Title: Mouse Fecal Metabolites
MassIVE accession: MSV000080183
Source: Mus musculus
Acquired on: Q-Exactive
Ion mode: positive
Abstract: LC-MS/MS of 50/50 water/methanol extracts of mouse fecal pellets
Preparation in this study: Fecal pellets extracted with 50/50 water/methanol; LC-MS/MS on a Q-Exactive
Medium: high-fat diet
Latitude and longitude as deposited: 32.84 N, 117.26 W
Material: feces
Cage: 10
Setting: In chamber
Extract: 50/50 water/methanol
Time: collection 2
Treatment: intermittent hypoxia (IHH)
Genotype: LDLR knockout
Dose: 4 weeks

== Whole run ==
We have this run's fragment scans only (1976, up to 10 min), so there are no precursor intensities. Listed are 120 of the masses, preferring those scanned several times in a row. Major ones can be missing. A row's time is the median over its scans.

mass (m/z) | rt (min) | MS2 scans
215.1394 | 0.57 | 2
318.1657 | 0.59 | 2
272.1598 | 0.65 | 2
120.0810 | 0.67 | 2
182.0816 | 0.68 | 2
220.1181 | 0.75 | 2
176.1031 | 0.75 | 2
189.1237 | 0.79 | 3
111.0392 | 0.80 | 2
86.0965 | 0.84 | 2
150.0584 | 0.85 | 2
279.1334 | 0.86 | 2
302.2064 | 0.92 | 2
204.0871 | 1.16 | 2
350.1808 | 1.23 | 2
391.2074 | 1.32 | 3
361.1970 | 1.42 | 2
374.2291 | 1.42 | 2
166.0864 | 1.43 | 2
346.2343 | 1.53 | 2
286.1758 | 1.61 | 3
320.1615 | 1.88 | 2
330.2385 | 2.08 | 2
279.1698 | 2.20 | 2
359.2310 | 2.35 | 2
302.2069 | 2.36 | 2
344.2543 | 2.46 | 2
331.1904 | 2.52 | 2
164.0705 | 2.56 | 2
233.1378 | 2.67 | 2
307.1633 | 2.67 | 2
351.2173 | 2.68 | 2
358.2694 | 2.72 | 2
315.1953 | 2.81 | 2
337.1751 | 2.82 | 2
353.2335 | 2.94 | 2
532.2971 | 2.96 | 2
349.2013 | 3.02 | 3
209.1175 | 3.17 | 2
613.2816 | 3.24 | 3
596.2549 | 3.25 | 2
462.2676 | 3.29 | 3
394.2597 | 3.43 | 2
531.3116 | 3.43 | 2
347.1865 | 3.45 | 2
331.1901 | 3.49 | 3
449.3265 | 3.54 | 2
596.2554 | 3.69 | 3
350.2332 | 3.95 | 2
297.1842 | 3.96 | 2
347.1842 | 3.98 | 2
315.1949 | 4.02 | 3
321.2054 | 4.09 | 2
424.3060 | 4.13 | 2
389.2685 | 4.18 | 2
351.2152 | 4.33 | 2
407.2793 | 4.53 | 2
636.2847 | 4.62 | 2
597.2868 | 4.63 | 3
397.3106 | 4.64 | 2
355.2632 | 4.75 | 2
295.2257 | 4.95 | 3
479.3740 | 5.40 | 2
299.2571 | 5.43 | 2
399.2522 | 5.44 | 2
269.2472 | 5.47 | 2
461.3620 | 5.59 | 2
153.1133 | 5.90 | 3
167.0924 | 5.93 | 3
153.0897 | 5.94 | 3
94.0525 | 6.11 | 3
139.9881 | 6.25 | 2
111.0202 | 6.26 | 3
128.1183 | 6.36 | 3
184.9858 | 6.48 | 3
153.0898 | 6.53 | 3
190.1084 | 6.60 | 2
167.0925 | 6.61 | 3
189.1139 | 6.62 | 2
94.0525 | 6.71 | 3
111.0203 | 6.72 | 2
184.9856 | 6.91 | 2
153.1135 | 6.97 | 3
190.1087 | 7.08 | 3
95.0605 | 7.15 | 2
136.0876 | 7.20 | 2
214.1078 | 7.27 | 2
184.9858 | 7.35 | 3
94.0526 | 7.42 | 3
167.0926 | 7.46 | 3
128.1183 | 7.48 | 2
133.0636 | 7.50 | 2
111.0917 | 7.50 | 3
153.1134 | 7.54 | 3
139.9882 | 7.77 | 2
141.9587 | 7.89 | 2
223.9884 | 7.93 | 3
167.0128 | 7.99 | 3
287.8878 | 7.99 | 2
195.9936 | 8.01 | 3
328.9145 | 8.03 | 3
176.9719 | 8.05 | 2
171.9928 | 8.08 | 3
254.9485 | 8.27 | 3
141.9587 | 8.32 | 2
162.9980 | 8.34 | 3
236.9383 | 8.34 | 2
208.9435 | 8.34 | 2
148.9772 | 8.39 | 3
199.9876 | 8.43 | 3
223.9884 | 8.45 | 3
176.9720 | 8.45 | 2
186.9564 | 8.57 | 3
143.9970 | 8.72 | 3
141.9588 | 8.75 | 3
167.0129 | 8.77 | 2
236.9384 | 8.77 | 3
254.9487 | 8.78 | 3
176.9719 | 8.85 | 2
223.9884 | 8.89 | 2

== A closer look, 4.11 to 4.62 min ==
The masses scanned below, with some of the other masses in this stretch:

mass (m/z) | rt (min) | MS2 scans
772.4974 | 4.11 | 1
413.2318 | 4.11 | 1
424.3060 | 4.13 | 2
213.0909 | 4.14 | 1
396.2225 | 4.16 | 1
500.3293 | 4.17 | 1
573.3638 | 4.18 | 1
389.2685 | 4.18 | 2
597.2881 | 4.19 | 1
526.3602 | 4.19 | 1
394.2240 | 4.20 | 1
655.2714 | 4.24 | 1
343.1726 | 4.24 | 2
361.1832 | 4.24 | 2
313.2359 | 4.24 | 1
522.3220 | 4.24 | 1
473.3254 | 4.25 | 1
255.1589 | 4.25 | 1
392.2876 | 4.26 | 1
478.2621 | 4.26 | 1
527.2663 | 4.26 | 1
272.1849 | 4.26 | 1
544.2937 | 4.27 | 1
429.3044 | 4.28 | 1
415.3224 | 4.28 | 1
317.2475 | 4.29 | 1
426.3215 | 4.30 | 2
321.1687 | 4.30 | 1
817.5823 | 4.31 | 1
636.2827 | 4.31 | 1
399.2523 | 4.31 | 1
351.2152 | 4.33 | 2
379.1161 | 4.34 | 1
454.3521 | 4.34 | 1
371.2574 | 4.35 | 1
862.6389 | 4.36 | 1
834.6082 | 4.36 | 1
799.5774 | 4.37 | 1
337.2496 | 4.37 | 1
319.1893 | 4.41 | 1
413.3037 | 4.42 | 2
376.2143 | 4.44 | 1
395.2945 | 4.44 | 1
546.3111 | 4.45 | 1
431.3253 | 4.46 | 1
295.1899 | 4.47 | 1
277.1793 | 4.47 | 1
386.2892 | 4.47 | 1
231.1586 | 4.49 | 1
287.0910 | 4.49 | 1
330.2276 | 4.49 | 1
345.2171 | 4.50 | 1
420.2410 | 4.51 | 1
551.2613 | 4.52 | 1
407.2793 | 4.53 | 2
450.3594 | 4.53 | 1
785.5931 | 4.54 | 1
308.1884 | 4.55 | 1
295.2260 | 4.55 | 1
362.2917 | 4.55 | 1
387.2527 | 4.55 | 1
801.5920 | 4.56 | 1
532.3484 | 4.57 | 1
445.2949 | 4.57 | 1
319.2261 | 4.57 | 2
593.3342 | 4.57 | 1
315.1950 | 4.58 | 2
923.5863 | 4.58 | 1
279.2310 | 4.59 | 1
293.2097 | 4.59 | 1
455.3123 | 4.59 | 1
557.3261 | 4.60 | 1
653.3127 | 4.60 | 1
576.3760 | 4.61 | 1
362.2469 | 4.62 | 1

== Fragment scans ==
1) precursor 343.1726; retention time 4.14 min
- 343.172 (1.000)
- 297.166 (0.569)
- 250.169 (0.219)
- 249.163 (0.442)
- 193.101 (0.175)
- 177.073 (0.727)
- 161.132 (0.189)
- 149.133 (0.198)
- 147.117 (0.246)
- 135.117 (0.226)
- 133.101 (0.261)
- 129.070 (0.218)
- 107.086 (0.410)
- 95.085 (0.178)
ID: Tentative composition C21H27O2S+. (p = 0.58).
Fragment ions: 95.085 = C7H11+; 107.086 = C8H11+; 129.070 = C10H9+; 133.101 = C10H13+; 135.117 = C10H15+; 147.117 = C11H15+; 149.133 = C11H17+; 161.132 = C12H17+; 177.073 = C11H13S+; 193.101 = C15H13+; 249.163 = C19H21+ loss of C2H6O2S; 297.166 = C20H25S+ loss of CH2O2; 343.172 = C21H27O2S+ (precursor)

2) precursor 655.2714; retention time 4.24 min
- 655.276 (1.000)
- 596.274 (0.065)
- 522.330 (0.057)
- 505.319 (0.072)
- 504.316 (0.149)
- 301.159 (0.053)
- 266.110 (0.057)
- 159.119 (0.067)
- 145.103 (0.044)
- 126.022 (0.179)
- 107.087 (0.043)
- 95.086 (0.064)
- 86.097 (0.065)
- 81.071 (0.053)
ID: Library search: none. No confident formula. By mass alone: 95.086 C7H11+, 86.097 C5H12N+, 81.071 C6H9+.

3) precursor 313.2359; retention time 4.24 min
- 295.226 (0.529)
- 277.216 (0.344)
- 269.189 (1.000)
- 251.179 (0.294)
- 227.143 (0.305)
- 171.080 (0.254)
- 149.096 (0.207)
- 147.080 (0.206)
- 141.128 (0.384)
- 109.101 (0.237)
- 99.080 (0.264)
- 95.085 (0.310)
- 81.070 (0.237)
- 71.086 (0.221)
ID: The ion is C18H33O4+. (p = 1.00).
Fragment ions: 71.086 = C5H11+; 81.070 = C6H9+; 95.085 = C7H11+; 99.080 = C6H11O+; 109.101 = C8H13+; 141.128 = C9H17O+; 147.080 = C10H11O+; 149.096 = C10H13O+; 277.216 = C18H29O2+ loss of 2 H2O; 295.226 = C18H31O3+ loss of H2O

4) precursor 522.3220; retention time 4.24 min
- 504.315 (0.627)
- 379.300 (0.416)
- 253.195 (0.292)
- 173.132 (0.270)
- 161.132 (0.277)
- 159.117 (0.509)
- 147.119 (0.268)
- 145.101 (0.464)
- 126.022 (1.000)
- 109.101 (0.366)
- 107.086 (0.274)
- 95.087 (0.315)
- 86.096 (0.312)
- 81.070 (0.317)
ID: Formula only (level 4): ion C29H48NO5S+; adduct uncertain.
Fragment ions: 81.070 = C6H9+; 86.096 = C5H12N+; 95.087 = C7H11+; 107.086 = C8H11+; 109.101 = C8H13+; 126.022 = C2H8NO3S+; 145.101 = C11H13+; 159.117 = C12H15+; 161.132 = C12H17+; 173.132 = C13H17+; 253.195 = C19H25+; 379.300 = C27H39O+; 504.315 = C29H46NO4S+ loss of H2O

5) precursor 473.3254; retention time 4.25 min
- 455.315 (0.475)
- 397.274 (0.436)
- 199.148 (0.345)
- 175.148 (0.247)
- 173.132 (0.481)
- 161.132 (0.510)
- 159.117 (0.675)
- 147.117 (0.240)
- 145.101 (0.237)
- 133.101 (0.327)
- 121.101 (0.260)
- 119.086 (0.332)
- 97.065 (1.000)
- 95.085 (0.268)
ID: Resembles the [M+H-H2O]+ spectrum of Asiatic Acid (CC1CCC2(C(=O)O)CCC3(C)C(=CCC4C5(C)CC(O)C(O)C(C)(CO)C5CCC43C)C2C1C, m/z 471.3469); the precursor differs by +O -CH2. 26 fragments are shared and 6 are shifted. Ion formula C29H45O5+. The link is tentative.
Fragment ions: 95.085 = C7H11+; 97.065 = C6H9O+; 119.086 = C9H11+; 121.101 = C9H13+; 133.101 = C10H13+; 145.101 = C11H13+; 147.117 = C11H15+; 159.117 = C12H15+; 161.132 = C12H17+; 173.132 = C13H17+; 175.148 = C13H19+; 199.148 = C15H19+; 455.315 = C29H43O4+ loss of H2O

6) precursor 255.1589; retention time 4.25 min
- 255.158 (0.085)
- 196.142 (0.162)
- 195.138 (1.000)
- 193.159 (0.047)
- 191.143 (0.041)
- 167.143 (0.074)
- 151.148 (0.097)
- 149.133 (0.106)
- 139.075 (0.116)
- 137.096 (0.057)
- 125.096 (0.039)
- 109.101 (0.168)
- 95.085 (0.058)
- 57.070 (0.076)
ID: Likely formula C14H22O4 ([M+H]+, ion C14H23O4+). (p = 0.90).
Fragment ions: 57.070 = C4H9+; 95.085 = C7H11+; 109.101 = C8H13+; 137.096 = C9H13O+; 139.075 = C8H11O2+; 149.133 = C11H17+; 151.148 = C11H19+; 167.143 = C11H19O+ loss of C3H4O3; 191.143 = C13H19O+ loss of CH2O2 + H2O; 193.159 = C13H21O+ loss of CH2O3; 195.138 = C12H19O2+ loss of C2H4O2; 255.158 = C14H23O4+ (precursor)

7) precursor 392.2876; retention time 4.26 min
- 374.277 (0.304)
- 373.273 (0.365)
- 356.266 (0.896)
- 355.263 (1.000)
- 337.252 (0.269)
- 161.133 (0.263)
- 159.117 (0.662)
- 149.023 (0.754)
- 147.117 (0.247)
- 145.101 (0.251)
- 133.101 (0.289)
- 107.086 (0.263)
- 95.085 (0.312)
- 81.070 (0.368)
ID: Likely formula C24H38O4 ([M+H]+, ion C24H39O4+). (p = 0.76) Class: Steroids and steroid derivatives. What was isolated is the M+1 isotope of that ion.

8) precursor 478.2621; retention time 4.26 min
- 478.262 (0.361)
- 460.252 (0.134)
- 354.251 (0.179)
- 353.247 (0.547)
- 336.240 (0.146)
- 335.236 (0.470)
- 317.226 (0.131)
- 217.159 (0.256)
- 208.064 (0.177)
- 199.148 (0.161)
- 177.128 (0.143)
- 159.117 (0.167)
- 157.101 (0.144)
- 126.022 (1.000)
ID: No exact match. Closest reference: taurohyocholic acid, CC(CCC(=O)NCCS(=O)(=O)O)C1CCC2C3C(O)C(O)C4CC(O)CCC4(C)C3CCC12C ([M+H-2H2O]+ 480.2778), shifted by -2.0157 (-H2). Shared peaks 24, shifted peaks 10. Ion formula C26H40NO5S+. The link is tentative.
Fragment ions: 126.022 = C2H8NO3S+; 157.101 = C12H13+; 159.117 = C12H15+; 177.128 = C12H17O+; 199.148 = C15H19+; 208.064 = C7H14NO4S+; 317.226 = C24H29+; 335.236 = C24H31O+; 353.247 = C24H33O2+; 460.252 = C26H38NO4S+ loss of H2O; 478.262 = C26H40NO5S+ (precursor)

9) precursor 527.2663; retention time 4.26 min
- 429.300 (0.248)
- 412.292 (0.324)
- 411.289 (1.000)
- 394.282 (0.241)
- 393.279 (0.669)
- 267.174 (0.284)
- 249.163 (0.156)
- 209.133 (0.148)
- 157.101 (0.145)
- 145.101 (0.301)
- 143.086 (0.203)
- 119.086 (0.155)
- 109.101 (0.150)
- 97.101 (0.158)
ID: Likely formula C27H42O8S ([M+H]+, ion C27H43O8S+). (p = 0.76). Class: Steroids and steroid derivatives.
Fragment ions: 97.101 = C7H13+; 109.101 = C8H13+; 119.086 = C9H11+; 143.086 = C11H11+; 145.101 = C11H13+; 157.101 = C12H13+; 209.133 = C16H17+; 249.163 = C19H21+; 267.174 = C19H23O+; 429.300 = C27H41O4+ loss of H2O4S

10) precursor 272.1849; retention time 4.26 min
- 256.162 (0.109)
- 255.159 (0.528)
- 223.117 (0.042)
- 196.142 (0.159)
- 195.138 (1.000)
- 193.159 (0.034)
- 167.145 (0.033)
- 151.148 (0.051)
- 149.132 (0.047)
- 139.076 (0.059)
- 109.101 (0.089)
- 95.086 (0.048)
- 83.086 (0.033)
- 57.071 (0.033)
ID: Appears at about the same time as scan 6, and together they fit one molecule, C14H22O4, as [M+H]+ there and [M+NH4]+ here. The ion is then C14H26NO4+.
Fragment ions: 95.086 = C7H11+; 109.101 = C8H13+; 139.076 = C8H11O2+; 149.132 = C11H17+; 151.148 = C11H19+; 195.138 = C12H19O2+ loss of C2H7NO2; 255.159 = C14H23O4+ loss of NH3

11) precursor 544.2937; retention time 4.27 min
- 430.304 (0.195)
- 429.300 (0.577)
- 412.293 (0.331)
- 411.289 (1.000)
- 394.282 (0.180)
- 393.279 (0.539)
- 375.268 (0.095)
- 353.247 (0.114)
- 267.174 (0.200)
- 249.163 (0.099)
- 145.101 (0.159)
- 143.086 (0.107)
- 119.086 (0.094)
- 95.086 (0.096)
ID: Elutes with scan 9, and the two masses fit one molecule, C27H42O8S, as [M+H]+ there and [M+NH4]+ here. That would make the ion C27H46NO8S+.

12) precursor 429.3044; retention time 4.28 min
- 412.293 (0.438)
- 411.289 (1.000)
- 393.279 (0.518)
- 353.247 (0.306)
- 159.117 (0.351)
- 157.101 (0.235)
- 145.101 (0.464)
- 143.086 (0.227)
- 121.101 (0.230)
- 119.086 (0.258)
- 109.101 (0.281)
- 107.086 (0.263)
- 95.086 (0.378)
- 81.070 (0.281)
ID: Tentative composition C21H41N4O5+. The call may need more than this one scan. (p = 0.63).
Fragment ions: 81.070 = C6H9+; 95.086 = C7H11+; 107.086 = C8H11+; 109.101 = C8H13+; 119.086 = C9H11+; 121.101 = C9H13+; 143.086 = C11H11+; 145.101 = C11H13+; 157.101 = C12H13+; 159.117 = C12H15+

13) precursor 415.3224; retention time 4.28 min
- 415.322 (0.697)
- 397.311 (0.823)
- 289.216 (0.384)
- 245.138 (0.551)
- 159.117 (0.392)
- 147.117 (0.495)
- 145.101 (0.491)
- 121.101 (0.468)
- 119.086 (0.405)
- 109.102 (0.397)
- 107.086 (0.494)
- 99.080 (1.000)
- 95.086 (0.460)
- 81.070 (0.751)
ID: Level 3: related to the [M+H]+ ion of zymosterone, CC(C)=CCCC(C)C1CCC2C3=C(CCC21C)C1(C)CCC(=O)CC1CC3, with +O2 (+31.9898 Da). (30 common, 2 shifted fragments) Likely C27H42O3, observed as [M+H]+. Treat the relationship as a lead only.
Fragment ions: 81.070 = C6H9+; 95.086 = C7H11+; 99.080 = C6H11O+; 107.086 = C8H11+; 119.086 = C9H11+; 121.101 = C9H13+; 145.101 = C11H13+; 147.117 = C11H15+; 159.117 = C12H15+; 397.311 = C27H41O2+ loss of H2O; 415.322 = C27H43O3+ (precursor)

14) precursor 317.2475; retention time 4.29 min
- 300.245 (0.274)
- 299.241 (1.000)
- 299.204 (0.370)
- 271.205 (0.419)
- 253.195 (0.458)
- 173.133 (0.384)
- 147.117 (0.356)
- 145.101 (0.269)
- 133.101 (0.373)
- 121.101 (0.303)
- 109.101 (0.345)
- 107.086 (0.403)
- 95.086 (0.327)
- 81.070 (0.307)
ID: Likely formula C21H32O2 ([M+H]+, ion C21H33O2+). (p = 0.71).
Fragment ions: 81.070 = C6H9+; 95.086 = C7H11+; 107.086 = C8H11+; 109.101 = C8H13+; 121.101 = C9H13+; 133.101 = C10H13+; 145.101 = C11H13+; 147.117 = C11H15+; 173.133 = C13H17+; 253.195 = C19H25+; 271.205 = C19H27O+ loss of C2H6O
Chance of each structure for C21H32O2 [M+H]+: 40% 5beta-pregnan-3,20-dione, CC(=O)C1CCC2C3CCC4CC(=O)CCC4(C)C3CCC12C; 13% CC12CCC(O)CC1=CCC1C2CCC2(C)C1CCC21CCO1; 47% something else

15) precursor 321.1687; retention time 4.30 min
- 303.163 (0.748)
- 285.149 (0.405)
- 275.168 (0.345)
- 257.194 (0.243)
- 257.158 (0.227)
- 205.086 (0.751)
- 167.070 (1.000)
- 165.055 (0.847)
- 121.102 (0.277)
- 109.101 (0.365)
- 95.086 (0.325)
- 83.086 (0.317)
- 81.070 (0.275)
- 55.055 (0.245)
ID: The ion is C18H25O5+. (p = 0.93).
Fragment ions: 55.055 = C4H7+; 81.070 = C6H9+; 83.086 = C6H11+; 95.086 = C7H11+; 109.101 = C8H13+; 121.102 = C9H13+; 165.055 = C9H9O3+; 167.070 = C9H11O3+; 205.086 = C12H13O3+; 285.149 = C18H21O3+ loss of 2 H2O

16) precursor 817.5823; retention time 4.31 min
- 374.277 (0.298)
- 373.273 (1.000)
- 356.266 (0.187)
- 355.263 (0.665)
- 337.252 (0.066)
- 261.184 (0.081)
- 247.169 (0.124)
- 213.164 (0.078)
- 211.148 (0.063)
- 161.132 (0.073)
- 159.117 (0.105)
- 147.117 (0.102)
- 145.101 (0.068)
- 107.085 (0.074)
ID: The ion is C48H81O10+. (p = 1.00). Class: Steroids and steroid derivatives.
Fragment ions: 107.085 = C8H11+; 145.101 = C11H13+; 147.117 = C11H15+; 159.117 = C12H15+; 161.132 = C12H17+; 211.148 = C16H19+; 213.164 = C16H21+; 247.169 = C16H23O2+; 261.184 = C17H25O2+; 337.252 = C24H33O+; 355.263 = C24H35O2+; 373.273 = C24H37O3+

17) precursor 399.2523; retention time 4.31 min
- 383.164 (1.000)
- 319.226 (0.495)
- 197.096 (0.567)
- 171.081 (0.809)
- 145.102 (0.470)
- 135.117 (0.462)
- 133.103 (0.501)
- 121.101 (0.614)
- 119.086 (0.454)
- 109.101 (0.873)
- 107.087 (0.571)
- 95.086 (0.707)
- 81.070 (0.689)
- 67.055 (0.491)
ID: The ion is C25H35O4+. (p = 0.99).
Fragment ions: 67.055 = C5H7+; 81.070 = C6H9+; 95.086 = C7H11+; 109.101 = C8H13+; 119.086 = C9H11+; 121.101 = C9H13+; 135.117 = C10H15+; 145.102 = C11H13+; 171.081 = C12H11O+; 197.096 = C14H13O+; 319.226 = C20H31O3+ loss of C5H4O

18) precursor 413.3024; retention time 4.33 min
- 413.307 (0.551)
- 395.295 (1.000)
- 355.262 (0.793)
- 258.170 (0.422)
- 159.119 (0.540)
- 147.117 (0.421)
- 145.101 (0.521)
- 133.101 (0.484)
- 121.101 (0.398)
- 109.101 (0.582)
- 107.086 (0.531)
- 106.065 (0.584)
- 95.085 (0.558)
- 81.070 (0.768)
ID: The ion is C27H41O3+. (p = 1.00). Class: Steroids and steroid derivatives.
Fragment ions: 81.070 = C6H9+; 95.085 = C7H11+; 107.086 = C8H11+; 109.101 = C8H13+; 121.101 = C9H13+; 133.101 = C10H13+; 145.101 = C11H13+; 147.117 = C11H15+; 355.262 = C24H35O2+ loss of C3H6O; 395.295 = C27H39O2+ loss of H2O; 413.307 = C27H41O3+ (precursor)

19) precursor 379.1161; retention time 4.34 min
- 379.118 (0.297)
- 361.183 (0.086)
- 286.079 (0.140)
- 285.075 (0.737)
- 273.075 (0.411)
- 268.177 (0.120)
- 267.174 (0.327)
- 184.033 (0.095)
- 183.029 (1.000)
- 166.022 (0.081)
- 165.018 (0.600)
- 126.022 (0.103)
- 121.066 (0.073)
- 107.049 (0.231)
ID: Likely formula C22H18O6 ([M+H]+, ion C22H19O6+). (p = 0.97). Class: Diarylheptanoids.
Fragment ions: 107.049 = C7H7O+; 165.018 = C8H5O4+; 183.029 = C8H7O5+; 273.075 = C15H13O5+; 285.075 = C16H13O5+ loss of C6H6O; 379.118 = C22H19O6+ (precursor)
Chance of each structure for C22H18O6 [M+H]+: 26% Phelligrin A, O=C1CC(c2ccc(O)cc2)Oc2cc(O)c(Cc3ccccc3O)c(O)c21; 5% O=C1CC(c2ccc(O)cc2)Oc2c(Cc3ccccc3O)c(O)cc(O)c21 (in silico); 69% something else

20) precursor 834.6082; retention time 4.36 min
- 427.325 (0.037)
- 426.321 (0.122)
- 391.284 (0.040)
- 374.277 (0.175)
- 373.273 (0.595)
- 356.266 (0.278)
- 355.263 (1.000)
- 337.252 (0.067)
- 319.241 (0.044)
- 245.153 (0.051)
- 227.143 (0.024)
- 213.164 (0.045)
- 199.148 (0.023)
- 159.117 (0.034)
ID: The ion is C48H84NO10+. (p = 0.95).
Fragment ions: 213.164 = C16H21+; 245.153 = C16H21O2+; 319.241 = C24H31+; 337.252 = C24H33O+; 355.263 = C24H35O2+; 373.273 = C24H37O3+; 426.321 = C24H44NO5+

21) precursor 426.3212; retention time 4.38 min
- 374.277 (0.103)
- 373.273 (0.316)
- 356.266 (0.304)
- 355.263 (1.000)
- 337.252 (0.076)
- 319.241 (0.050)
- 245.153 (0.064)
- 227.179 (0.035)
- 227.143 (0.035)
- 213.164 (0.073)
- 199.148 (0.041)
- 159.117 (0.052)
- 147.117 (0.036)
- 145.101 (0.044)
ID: cholic acid, C24H40O5, [M+NH4]+, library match (level 2). SMILES CC(CCC(=O)O)C1CCC2C3C(O)CC4CC(O)CCC4(C)C3CC(O)C12C. Belongs to Steroids and steroid derivatives.
Fragment ions: 145.101 = C11H13+; 147.117 = C11H15+; 159.117 = C12H15+; 199.148 = C15H19+; 213.164 = C16H21+; 227.143 = C16H19O+; 227.179 = C17H23+; 337.252 = C24H33O+; 355.263 = C24H35O2+; 373.273 = C24H37O3+ loss of 2 H2O + NH3

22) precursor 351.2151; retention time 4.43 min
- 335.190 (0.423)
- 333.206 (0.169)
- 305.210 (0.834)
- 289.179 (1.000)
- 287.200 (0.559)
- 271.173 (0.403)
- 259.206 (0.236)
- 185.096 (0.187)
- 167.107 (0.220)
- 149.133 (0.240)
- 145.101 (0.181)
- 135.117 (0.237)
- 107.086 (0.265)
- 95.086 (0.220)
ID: Likely formula C20H30O5 ([M+H]+, ion C20H31O5+). (p = 0.93).
Fragment ions: 95.086 = C7H11+; 107.086 = C8H11+; 135.117 = C10H15+; 145.101 = C11H13+; 149.133 = C11H17+; 167.107 = C10H15O2+; 185.096 = C13H13O+; 259.206 = C18H27O+ loss of C2H4O4; 287.200 = C19H27O2+ loss of CH2O2 + H2O; 289.179 = C18H25O3+ loss of C2H6O2; 305.210 = C19H29O3+ loss of CH2O2; 333.206 = C20H29O4+ loss of H2O

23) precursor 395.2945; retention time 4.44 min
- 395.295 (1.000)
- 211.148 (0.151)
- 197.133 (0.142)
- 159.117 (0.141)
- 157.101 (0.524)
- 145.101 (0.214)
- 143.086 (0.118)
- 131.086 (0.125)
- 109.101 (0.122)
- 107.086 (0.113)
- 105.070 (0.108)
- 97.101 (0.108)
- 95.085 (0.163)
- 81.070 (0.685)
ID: The ion is C27H39O2+. (p = 1.00). Class: Steroids and steroid derivatives.
Fragment ions: 81.070 = C6H9+; 95.085 = C7H11+; 97.101 = C7H13+; 105.070 = C8H9+; 107.086 = C8H11+; 109.101 = C8H13+; 131.086 = C10H11+; 143.086 = C11H11+; 145.101 = C11H13+; 157.101 = C12H13+; 159.117 = C12H15+; 197.133 = C15H17+; 211.148 = C16H19+; 395.295 = C27H39O2+ (precursor)

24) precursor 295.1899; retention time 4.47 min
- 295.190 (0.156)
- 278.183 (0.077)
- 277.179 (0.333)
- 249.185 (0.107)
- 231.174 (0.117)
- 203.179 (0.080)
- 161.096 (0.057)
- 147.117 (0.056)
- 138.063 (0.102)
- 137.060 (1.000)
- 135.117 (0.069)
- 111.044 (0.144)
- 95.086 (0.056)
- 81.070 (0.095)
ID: The ion is C17H27O4+. (p = 0.99).
Fragment ions: 81.070 = C6H9+; 95.086 = C7H11+; 111.044 = C6H7O2+; 135.117 = C10H15+; 137.060 = C8H9O2+; 147.117 = C11H15+; 161.096 = C11H13O+; 203.179 = C15H23+ loss of C2H4O4; 231.174 = C16H23O+ loss of CH2O2 + H2O; 249.185 = C16H25O2+ loss of CH2O2; 277.179 = C17H25O3+ loss of H2O; 295.190 = C17H27O4+ (precursor)

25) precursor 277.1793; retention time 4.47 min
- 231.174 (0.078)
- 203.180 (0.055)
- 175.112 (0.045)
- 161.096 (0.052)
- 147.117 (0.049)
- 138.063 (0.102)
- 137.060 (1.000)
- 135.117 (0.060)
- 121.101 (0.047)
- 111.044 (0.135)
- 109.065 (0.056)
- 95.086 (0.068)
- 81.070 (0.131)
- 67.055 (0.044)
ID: The ion is C17H25O3+. (p = 1.00).
Fragment ions: 67.055 = C5H7+; 81.070 = C6H9+; 95.086 = C7H11+; 109.065 = C7H9O+; 111.044 = C6H7O2+; 121.101 = C9H13+; 135.117 = C10H15+; 137.060 = C8H9O2+; 147.117 = C11H15+; 161.096 = C11H13O+; 175.112 = C12H15O+; 203.180 = C15H23+ loss of C2H2O3; 231.174 = C16H23O+ loss of CH2O2

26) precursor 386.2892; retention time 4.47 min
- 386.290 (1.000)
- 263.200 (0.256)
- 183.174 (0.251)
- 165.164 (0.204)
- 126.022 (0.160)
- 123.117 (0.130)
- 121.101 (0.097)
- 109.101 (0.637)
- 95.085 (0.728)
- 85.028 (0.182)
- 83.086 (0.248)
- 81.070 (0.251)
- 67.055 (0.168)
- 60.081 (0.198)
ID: The ion is C21H40NO5+. (p = 1.00).
Fragment ions: 60.081 = C3H10N+; 67.055 = C5H7+; 81.070 = C6H9+; 83.086 = C6H11+; 85.028 = C4H5O2+; 95.085 = C7H11+; 109.101 = C8H13+; 121.101 = C9H13+; 123.117 = C9H15+; 165.164 = C12H21+; 183.174 = C12H23O+; 386.290 = C21H40NO5+ (precursor)

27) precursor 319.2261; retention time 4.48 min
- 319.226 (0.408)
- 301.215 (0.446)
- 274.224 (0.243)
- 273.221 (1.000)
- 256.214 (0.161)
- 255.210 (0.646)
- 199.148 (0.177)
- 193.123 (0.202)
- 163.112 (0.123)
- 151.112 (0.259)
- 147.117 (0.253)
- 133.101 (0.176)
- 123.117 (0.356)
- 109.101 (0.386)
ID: The ion is C20H31O3+. (p = 1.00).
Fragment ions: 109.101 = C8H13+; 123.117 = C9H15+; 133.101 = C10H13+; 147.117 = C11H15+; 151.112 = C10H15O+; 163.112 = C11H15O+; 193.123 = C12H17O2+; 199.148 = C15H19+; 255.210 = C19H27+ loss of CH2O2 + H2O; 273.221 = C19H29O+ loss of CH2O2; 301.215 = C20H29O2+ loss of H2O; 319.226 = C20H31O3+ (precursor)

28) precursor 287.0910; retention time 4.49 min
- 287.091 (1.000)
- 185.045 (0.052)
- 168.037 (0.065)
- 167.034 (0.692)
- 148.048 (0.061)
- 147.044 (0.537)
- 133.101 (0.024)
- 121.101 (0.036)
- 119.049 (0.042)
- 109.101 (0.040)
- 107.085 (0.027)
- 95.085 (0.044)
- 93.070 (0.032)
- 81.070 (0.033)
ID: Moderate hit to Sakuranetin, COc1cc(O)c2c(c1)OC(c1ccc(O)cc1)CC2=O; C16H14O5 as [M+H]+. The formula is firmer than the structure.
Fragment ions: 119.049 = C8H7O+; 147.044 = C9H7O2+; 167.034 = C8H7O4+; 287.091 = C16H15O5+ (precursor)

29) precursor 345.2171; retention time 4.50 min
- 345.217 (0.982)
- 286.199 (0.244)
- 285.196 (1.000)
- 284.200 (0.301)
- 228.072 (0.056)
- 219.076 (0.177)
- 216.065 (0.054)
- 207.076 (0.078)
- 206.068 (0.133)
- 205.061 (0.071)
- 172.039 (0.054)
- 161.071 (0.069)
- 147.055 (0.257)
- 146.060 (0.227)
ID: Likely formula C20H28N2O3 ([M+H]+, ion C20H29N2O3+). (p = 0.85).
Fragment ions: 146.060 = C9H8NO+; 147.055 = C8H7N2O+; 161.071 = C9H9N2O+; 172.039 = C10H6NO2+; 205.061 = C10H9N2O3+; 206.068 = C10H10N2O3+•; 207.076 = C10H11N2O3+; 216.065 = C12H10NO3+; 219.076 = C11H11N2O3+; 284.200 = C19H26NO+ loss of CH3NO2; 285.196 = C18H25N2O+ loss of C2H4O2; 345.217 = C20H29N2O3+ (precursor)

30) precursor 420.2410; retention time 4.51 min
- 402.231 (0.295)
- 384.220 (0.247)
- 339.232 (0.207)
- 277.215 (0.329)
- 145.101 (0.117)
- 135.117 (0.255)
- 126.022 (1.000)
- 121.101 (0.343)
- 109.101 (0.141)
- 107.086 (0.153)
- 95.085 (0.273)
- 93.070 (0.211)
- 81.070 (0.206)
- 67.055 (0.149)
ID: Likely formula C20H37NO6S ([M+H]+, ion C20H38NO6S+). (p = 0.84).
Fragment ions: 67.055 = C5H7+; 81.070 = C6H9+; 93.070 = C7H9+; 95.085 = C7H11+; 107.086 = C8H11+; 109.101 = C8H13+; 121.101 = C9H13+; 126.022 = C2H8NO3S+; 135.117 = C10H15+; 145.101 = C11H13+; 277.215 = C18H29O2+; 384.220 = C20H34NO4S+ loss of 2 H2O; 402.231 = C20H36NO5S+ loss of H2O

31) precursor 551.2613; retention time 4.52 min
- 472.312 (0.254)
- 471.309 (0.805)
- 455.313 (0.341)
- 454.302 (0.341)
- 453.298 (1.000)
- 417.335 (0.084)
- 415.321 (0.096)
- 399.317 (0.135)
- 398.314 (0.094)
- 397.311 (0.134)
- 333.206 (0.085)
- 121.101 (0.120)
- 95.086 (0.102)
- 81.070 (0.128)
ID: Likely formula C27H44O8S ([M+Na]+, ion C27H44NaO8S+). (p = 0.86). Class: Steroids and steroid derivatives.
Fragment ions: 81.070 = C6H9+; 95.086 = C7H11+; 121.101 = C9H13+; 415.321 = C25H44NaO3+; 453.298 = C27H42NaO4+ loss of H2O4S; 455.313 = C27H44NaO4+ loss of O4S; 471.309 = C27H44NaO5+ loss of SO3

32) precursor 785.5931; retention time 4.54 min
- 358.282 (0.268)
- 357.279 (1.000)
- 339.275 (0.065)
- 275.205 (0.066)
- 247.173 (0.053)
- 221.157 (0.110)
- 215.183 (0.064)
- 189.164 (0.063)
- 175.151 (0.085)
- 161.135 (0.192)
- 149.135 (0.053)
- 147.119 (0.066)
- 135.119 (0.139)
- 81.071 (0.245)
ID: [2M+H]+, C24H40O4, CC(CCC(=O)O)C1CCC2C3C(O)CC4CC(O)CCC4(C)C3CCC12C, ChenoDeoxyCholic acid [level 2] Ambiguous: Deoxycholic acid (CC(CCC(=O)O)C1CCC2C3CCC4CC(O)CCC4(C)C3CC(O)C12C) fits too.
Fragment ions: 81.071 = C6H9+; 189.164 = C14H21+; 357.279 = C24H37O2+

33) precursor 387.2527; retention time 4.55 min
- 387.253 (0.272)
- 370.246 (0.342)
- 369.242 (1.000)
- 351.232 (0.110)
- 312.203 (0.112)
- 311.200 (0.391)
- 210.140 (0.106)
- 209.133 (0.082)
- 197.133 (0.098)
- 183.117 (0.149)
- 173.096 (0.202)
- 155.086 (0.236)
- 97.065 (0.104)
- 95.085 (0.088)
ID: The ion is C24H35O4+. (p = 1.00). Class: Steroids and steroid derivatives.
Fragment ions: 95.085 = C7H11+; 97.065 = C6H9O+; 155.086 = C12H11+; 173.096 = C12H13O+; 183.117 = C14H15+; 197.133 = C15H17+; 209.133 = C16H17+; 210.140 = C16H18+•; 311.200 = C21H27O2+ loss of C3H8O2; 351.232 = C24H31O2+ loss of 2 H2O; 369.242 = C24H33O3+ loss of H2O; 387.253 = C24H35O4+ (precursor)
Chance of each structure: 30% 12alpha-hydroxy-3-oxochola-4,6-dien-24-oate, CC(CCC(=O)O)C1CCC2C3C=CC4=CC(=O)CCC4(C)C3CC(O)C12C as [M+H]+; 5% 7alpha,12alpha-dihydroxy-3-oxochol-4-en-24-oate, CC(CCC(=O)O)C1CCC2C3C(O)CC4=CC(=O)CCC4(C)C3CC(O)C12C as [M+H-H2O]+; 65% something else

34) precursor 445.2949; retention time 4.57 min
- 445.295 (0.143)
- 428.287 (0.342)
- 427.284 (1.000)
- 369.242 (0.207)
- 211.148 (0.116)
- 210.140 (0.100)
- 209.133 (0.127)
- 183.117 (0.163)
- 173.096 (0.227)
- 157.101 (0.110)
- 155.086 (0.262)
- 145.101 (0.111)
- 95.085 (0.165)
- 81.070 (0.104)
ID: The ion is C27H41O5+. (p = 1.00). Class: Steroids and steroid derivatives.
Fragment ions: 81.070 = C6H9+; 95.085 = C7H11+; 145.101 = C11H13+; 155.086 = C12H11+; 157.101 = C12H13+; 173.096 = C12H13O+; 183.117 = C14H15+; 209.133 = C16H17+; 211.148 = C16H19+; 369.242 = C24H33O3+ loss of C3H8O2; 427.284 = C27H39O4+ loss of H2O; 445.295 = C27H41O5+ (precursor)

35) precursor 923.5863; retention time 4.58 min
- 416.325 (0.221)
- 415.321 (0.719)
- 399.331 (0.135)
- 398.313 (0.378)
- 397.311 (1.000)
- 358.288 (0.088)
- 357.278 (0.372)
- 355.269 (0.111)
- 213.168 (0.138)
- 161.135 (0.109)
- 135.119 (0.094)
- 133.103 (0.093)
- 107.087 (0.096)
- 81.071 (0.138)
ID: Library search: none. No confident formula. By mass alone: 81.071 C6H9+.

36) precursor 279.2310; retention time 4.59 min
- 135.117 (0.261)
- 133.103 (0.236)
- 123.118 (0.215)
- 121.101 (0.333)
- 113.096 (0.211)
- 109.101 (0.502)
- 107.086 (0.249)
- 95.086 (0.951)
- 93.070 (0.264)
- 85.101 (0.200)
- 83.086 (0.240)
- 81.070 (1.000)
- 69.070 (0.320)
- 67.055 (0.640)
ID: The ion is C18H31O2+. (p = 1.00). Class: Fatty Acyls.
Fragment ions: 67.055 = C5H7+; 69.070 = C5H9+; 81.070 = C6H9+; 83.086 = C6H11+; 85.101 = C6H13+; 93.070 = C7H9+; 95.086 = C7H11+; 107.086 = C8H11+; 109.101 = C8H13+; 113.096 = C7H13O+; 121.101 = C9H13+; 135.117 = C10H15+

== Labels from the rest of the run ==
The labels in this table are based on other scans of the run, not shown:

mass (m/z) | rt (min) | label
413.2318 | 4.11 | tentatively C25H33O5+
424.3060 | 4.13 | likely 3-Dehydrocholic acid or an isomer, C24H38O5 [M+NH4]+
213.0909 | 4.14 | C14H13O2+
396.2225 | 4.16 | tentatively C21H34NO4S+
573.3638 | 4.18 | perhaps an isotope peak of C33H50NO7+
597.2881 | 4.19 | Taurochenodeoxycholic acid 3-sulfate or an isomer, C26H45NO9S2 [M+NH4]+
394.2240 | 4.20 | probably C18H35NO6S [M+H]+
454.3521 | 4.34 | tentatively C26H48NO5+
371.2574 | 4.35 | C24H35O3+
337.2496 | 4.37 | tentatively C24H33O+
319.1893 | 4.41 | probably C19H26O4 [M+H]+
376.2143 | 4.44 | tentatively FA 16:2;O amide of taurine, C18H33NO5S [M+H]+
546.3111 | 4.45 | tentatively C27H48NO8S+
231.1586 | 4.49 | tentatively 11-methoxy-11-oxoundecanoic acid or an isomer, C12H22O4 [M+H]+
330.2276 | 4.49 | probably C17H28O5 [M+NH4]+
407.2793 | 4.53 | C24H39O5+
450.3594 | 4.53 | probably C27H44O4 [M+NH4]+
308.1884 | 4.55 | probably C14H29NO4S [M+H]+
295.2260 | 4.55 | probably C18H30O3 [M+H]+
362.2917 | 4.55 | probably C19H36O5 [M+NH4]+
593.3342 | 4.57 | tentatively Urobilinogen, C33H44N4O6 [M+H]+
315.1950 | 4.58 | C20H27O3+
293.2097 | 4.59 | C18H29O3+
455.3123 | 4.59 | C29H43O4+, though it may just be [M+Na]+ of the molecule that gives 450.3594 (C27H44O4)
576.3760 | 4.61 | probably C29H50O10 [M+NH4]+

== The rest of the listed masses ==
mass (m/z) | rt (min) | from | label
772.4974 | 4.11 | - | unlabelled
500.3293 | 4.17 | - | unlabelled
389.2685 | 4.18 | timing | probably [M+H-H2O]+ of the molecule that gives 424.3060 (likely 3-Dehydrocholic acid or an isomer)
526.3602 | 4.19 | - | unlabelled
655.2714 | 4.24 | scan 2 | unlabelled
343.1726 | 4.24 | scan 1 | tentatively C21H27O2S+
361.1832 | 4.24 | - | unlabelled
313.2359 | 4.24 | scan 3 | C18H33O4+
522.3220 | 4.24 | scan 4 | C29H48NO5S+
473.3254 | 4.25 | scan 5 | C29H45O5+
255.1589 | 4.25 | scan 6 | probably C14H22O4 [M+H]+
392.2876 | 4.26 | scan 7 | perhaps an isotope peak of C24H39O4+
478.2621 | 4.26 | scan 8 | C26H40NO5S+
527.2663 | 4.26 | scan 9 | probably C27H42O8S [M+H]+
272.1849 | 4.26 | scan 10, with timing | probably [M+NH4]+ of the molecule that gives 255.1589 (C14H22O4)
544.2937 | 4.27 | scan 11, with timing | probably [M+NH4]+ of the molecule that gives 527.2663 (C27H42O8S)
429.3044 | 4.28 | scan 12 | tentatively C21H41N4O5+
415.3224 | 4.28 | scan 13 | probably C27H42O3 [M+H]+
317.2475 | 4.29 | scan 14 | probably C21H32O2 [M+H]+
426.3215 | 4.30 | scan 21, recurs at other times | putatively cholic acid, C24H40O5 [M+NH4]+ (perhaps background, or a peak's tail)
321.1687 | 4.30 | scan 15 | C18H25O5+
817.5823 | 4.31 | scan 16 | C48H81O10+
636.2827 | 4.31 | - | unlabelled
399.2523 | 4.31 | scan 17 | C25H35O4+
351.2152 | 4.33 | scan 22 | probably C20H30O5 [M+H]+
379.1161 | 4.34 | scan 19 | probably C22H18O6 [M+H]+
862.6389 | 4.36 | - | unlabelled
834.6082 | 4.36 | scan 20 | C48H84NO10+
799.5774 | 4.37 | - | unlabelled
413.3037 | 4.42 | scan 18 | C27H41O3+
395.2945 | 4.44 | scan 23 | C27H39O2+
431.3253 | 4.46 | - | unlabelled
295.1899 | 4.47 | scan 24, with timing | probably [M+H-H2O]+ of the molecule that gives 330.2276 (C17H28O5)
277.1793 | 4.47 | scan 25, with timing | probably [M+H-2H2O]+ of the molecule that gives 330.2276 (C17H28O5)
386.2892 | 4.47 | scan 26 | C21H40NO5+
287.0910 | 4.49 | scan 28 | tentatively Sakuranetin or an isomer, C16H14O5 [M+H]+
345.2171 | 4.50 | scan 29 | probably C20H28N2O3 [M+H]+
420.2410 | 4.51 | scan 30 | probably C20H37NO6S [M+H]+
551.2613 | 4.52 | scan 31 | probably C27H44O8S [M+Na]+
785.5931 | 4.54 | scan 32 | putatively ChenoDeoxyCholic acid or an isomer, C24H40O4 [2M+H]+
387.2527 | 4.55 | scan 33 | C24H35O4+
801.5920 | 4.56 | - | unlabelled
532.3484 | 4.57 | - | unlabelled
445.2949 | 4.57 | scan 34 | C27H41O5+
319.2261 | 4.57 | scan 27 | C20H31O3+
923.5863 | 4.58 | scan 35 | unlabelled
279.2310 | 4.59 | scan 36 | C18H31O2+
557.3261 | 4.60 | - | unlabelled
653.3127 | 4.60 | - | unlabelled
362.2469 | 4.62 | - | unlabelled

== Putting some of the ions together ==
- At 4.13 min, 2 masses probably come from one molecule, likely 3-Dehydrocholic acid or an isomer (C24H38O5): 424.3060 [M+NH4]+ and 389.2685 [M+H-H2O]+.
- At 4.25 min, 2 masses probably come from one molecule, C14H22O4: 255.1589 [M+H]+ and 272.1849 [M+NH4]+.
- At 4.26 min, 2 masses probably come from one molecule, C27H42O8S: 527.2663 [M+H]+ and 544.2937 [M+NH4]+.
- At 4.49 min, 3 masses probably come from one molecule, C17H28O5: 330.2276 [M+NH4]+, 295.1899 [M+H-H2O]+ and 277.1793 [M+H-2H2O]+.